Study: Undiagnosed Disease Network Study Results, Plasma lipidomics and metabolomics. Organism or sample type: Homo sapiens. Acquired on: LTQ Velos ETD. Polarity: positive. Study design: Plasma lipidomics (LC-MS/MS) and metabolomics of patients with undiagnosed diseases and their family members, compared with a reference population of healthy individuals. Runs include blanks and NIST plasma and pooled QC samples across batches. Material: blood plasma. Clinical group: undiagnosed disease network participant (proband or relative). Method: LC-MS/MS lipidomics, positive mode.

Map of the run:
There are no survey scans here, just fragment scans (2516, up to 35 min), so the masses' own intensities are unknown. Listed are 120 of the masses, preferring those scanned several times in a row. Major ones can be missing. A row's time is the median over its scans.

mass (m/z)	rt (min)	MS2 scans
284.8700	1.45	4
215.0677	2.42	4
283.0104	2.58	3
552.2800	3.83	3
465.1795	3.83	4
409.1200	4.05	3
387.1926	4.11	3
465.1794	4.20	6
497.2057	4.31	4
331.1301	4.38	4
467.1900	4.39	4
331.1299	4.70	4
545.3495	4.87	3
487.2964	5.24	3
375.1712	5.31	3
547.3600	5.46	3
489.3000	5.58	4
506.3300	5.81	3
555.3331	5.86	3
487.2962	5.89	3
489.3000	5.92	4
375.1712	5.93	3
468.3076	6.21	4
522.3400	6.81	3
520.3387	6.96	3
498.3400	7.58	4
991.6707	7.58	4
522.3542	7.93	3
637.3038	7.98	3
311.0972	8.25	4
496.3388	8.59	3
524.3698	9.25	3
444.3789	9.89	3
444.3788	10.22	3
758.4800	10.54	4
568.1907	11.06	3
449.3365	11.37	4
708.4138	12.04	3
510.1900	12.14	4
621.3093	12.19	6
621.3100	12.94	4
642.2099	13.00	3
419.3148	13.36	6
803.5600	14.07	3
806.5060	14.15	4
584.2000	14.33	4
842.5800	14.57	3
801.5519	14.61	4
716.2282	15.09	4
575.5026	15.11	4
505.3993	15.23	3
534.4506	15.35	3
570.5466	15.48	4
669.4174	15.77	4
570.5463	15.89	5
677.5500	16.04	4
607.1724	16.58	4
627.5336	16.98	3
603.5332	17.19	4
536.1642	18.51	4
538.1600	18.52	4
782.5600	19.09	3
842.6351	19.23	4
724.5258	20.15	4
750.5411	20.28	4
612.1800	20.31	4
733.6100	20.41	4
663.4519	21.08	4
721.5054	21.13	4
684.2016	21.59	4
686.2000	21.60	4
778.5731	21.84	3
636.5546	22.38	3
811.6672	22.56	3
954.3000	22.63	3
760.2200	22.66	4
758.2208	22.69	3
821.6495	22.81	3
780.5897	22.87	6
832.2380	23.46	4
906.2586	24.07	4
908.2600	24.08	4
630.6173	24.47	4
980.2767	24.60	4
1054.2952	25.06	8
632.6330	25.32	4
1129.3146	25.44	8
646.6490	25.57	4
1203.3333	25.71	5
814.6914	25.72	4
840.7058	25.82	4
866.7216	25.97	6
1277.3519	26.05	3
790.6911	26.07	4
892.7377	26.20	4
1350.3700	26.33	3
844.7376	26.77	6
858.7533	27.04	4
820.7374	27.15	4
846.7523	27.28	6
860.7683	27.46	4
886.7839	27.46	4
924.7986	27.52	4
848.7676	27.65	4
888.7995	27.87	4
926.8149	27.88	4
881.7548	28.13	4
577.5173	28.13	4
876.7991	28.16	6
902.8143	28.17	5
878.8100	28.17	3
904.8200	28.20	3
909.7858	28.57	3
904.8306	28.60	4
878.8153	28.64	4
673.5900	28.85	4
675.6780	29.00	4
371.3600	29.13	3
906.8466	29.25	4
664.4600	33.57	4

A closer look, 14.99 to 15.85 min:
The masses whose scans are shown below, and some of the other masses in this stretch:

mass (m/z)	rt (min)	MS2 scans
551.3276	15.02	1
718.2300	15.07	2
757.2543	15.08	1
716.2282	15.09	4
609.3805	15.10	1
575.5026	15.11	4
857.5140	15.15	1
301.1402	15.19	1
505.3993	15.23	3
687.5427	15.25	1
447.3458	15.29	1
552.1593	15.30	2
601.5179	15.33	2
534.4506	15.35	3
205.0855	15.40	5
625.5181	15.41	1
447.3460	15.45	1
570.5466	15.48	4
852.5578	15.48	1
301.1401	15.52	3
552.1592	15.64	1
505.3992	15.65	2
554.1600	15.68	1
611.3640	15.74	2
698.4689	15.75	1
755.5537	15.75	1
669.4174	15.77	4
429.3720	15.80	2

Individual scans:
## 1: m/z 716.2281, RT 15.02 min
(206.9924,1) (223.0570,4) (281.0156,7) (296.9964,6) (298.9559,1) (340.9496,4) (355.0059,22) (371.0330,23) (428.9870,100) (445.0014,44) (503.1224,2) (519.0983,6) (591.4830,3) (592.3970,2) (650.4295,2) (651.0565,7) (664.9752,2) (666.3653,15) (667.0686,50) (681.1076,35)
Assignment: Likely siloxane background ion. A better scan would help confirm this.

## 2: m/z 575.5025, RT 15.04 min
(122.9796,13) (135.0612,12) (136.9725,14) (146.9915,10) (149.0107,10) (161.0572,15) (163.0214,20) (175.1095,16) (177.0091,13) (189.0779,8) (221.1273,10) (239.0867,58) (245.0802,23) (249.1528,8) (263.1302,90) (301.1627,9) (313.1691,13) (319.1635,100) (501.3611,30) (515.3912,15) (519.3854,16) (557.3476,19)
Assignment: Ion formula C37H67O4+; adduct and structure open. A better scan would help confirm this.

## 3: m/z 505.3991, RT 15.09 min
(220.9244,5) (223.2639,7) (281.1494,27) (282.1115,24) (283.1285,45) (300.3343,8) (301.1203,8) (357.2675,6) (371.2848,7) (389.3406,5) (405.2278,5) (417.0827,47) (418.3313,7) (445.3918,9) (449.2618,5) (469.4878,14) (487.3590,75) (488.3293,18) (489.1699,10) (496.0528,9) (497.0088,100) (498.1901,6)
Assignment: Best ion formula, uncertain: C30H53N2O4+. A better scan would help confirm this. Some main peaks are unassigned, so the spectrum may be mixed.

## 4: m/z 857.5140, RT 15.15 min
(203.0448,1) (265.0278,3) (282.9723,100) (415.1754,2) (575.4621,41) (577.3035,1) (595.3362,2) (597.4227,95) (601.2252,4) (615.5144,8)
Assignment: Best ion formula, uncertain: C43H79NaO13P+. A better scan would help confirm this.

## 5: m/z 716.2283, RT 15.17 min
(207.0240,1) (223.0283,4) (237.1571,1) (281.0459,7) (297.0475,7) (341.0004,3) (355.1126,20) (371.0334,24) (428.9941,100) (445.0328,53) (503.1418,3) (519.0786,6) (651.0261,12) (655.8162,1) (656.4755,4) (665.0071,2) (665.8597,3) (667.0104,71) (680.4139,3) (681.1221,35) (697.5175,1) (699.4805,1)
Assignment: Likely siloxane background ion. A better scan would help confirm this.

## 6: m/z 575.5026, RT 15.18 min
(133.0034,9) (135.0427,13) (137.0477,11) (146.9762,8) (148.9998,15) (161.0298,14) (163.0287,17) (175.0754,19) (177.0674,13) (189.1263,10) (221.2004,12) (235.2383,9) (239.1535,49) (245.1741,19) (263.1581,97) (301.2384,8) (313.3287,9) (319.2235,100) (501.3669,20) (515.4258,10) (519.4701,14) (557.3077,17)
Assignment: Ion formula C37H67O4+; adduct and structure open. A better scan would help confirm this. Some main peaks are unassigned, so the spectrum may be mixed.

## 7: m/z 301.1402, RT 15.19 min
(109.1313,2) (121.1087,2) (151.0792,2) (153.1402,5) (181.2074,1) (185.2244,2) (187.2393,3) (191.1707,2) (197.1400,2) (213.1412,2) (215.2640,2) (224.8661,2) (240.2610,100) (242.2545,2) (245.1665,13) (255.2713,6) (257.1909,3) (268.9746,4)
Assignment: Ion formula C16H22NaO4+; adduct and structure open. Another ion of the same compound would help confirm this.

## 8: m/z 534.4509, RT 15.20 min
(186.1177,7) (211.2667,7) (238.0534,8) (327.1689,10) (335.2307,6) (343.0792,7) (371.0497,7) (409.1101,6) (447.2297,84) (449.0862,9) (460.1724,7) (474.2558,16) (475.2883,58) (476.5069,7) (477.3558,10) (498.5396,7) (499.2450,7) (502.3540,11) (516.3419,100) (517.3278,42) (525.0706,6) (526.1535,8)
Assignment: Ion formula C33H60NO4+; adduct and structure open. A better scan would help confirm this. Some main peaks are unassigned, so the spectrum may be mixed.

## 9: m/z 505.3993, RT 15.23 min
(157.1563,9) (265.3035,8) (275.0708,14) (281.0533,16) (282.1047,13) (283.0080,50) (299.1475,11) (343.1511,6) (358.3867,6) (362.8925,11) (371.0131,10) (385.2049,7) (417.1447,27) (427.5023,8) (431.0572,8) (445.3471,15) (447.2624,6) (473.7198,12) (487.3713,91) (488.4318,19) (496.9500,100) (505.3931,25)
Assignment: Best ion formula, uncertain: C30H53N2O4+. A better scan would help confirm this. Some main peaks are unassigned, so the spectrum may be mixed.

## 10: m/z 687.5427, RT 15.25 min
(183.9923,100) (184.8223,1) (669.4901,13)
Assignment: Likely formula C38H75N2O6P ([M+H]+, ion C38H76N2O6P+). Class: Sphingolipids. A better scan would help confirm this.
Assigned peaks: 183.9923 C7H5O4P+•

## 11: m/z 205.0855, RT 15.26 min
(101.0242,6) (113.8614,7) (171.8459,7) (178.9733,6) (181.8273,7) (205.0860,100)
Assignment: Best ion formula, uncertain: C12H13O3+.

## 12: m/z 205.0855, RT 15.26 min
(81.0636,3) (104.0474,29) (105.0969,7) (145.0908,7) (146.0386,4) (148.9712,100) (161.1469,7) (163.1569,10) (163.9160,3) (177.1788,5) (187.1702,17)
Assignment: Best ion formula, uncertain: C12H13O3+. Some main peaks are unassigned, so the spectrum may be mixed.

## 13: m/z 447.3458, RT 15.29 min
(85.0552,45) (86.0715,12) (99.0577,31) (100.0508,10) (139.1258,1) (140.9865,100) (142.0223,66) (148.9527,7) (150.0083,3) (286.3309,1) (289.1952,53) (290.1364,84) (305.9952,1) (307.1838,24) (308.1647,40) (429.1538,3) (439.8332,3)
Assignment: Best ion formula, uncertain: C28H47O4+. A better scan would help confirm this. Some main peaks are unassigned, so the spectrum may be mixed.

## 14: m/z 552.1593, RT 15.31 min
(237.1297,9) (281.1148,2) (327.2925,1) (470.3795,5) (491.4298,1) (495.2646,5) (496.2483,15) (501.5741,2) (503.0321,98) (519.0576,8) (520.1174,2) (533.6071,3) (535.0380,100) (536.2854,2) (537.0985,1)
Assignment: Likely siloxane background ion. A better scan would help confirm this.

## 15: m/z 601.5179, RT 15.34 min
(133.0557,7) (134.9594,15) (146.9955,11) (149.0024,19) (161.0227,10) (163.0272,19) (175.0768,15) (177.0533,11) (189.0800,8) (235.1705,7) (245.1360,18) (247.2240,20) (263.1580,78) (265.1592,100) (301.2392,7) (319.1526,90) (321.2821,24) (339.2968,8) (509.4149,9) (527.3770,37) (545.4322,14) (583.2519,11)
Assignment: Best ion formula, uncertain: C39H69O4+. A better scan would help confirm this. Some main peaks are unassigned, so the spectrum may be mixed.

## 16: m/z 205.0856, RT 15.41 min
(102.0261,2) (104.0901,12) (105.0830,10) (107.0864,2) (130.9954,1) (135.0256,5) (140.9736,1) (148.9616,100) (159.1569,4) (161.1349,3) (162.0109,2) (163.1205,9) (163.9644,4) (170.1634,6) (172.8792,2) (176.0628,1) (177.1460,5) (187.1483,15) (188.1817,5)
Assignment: Ion formula C12H13O3+; adduct and structure open. A better scan would help confirm this. Some main peaks are unassigned, so the spectrum may be mixed.

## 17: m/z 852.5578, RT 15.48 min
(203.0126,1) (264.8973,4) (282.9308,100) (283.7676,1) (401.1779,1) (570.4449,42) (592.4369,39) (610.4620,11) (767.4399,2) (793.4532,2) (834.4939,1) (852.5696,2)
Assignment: Ion formula C43H83NO13P+; adduct and structure open. Another ion of the same compound would help confirm this. Some main peaks are unassigned, so the spectrum may be mixed.

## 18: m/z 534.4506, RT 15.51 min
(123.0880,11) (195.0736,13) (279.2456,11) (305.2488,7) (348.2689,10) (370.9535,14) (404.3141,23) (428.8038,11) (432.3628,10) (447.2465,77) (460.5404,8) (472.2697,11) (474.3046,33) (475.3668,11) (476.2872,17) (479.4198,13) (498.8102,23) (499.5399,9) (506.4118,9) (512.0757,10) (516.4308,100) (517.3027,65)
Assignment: Best ion formula, uncertain: C33H60NO4+. Some main peaks are unassigned, so the spectrum may be mixed.

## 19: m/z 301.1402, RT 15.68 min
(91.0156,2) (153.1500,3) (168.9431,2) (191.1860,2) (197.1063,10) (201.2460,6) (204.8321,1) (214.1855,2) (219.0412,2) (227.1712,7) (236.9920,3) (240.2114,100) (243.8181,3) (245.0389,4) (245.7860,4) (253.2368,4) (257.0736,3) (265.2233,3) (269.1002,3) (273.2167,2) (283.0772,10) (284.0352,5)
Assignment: Best ion formula, uncertain: C16H22NaO4+. A better scan would help confirm this.

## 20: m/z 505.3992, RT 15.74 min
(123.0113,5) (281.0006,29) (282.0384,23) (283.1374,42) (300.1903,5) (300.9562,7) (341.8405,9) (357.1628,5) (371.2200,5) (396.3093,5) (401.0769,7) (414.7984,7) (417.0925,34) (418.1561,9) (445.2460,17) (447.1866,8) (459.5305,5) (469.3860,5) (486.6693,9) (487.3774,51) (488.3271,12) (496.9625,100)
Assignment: Best ion formula, uncertain: C30H53N2O4+. A better scan would help confirm this. Some main peaks are unassigned, so the spectrum may be mixed.

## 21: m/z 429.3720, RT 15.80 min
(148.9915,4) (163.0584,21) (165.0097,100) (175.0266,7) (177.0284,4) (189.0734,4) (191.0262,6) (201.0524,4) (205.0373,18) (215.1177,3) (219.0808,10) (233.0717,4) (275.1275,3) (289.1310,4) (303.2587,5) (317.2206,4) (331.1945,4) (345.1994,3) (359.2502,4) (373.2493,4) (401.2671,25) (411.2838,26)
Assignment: Ion formula C29H49O2+; adduct and structure open. A better scan would help confirm this. Some main peaks are unassigned, so the spectrum may be mixed.

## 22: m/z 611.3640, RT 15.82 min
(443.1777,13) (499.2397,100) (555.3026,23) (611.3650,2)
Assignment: Best ion formula, uncertain: C40H52O3P+. Class: Benzene and substituted derivatives.
Chance of each structure for C40H51O3P [M+H]+: CC(C)(C)c1ccc(OP(Oc2ccc(-c3ccccc3)cc2)Oc2ccc(C(C)(C)C)cc2C(C)(C)C)c(C(C)(C)C)c1 (in silico) (0.10); none of these (0.90)
Assigned peaks: 611.3650 C40H52O3P+ precursor; 555.3026 C36H44O3P+; 499.2397 C32H36O3P+; 443.1777 C28H28O3P+

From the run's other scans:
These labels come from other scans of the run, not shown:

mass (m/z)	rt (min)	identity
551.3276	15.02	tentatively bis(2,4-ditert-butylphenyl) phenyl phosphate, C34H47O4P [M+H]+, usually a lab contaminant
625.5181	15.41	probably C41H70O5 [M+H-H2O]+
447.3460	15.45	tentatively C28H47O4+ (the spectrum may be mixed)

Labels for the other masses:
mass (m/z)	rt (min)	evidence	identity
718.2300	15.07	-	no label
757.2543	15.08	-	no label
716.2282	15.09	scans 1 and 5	probably a siloxane background ion
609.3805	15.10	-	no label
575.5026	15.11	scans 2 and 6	probably C37H67O4+
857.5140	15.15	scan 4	tentatively C43H79NaO13P+
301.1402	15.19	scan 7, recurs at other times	probably C16H22NaO4+ (perhaps background, or a peak's tail)
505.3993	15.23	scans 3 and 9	tentatively C30H53N2O4+ (the spectrum may be mixed)
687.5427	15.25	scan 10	probably C38H75N2O6P [M+H]+
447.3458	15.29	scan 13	tentatively C28H47O4+ (the spectrum may be mixed)
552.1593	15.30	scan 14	probably a siloxane background ion
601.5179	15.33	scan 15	tentatively C39H69O4+ (the spectrum may be mixed)
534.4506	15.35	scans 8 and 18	probably C33H60NO4+ (the spectrum may be mixed)
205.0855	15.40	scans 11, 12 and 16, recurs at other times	tentatively C12H13O3+ (perhaps background, or a peak's tail)
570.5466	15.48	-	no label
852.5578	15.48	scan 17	probably C43H83NO13P+ (the spectrum may be mixed)
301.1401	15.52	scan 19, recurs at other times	tentatively C16H22NaO4+ (perhaps background, or a peak's tail)
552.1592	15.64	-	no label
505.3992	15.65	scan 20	tentatively C30H53N2O4+ (the spectrum may be mixed)
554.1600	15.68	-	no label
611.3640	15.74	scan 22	tentatively C40H52O3P+
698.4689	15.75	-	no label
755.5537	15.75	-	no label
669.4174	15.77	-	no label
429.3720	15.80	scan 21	probably C29H49O2+ (the spectrum may be mixed)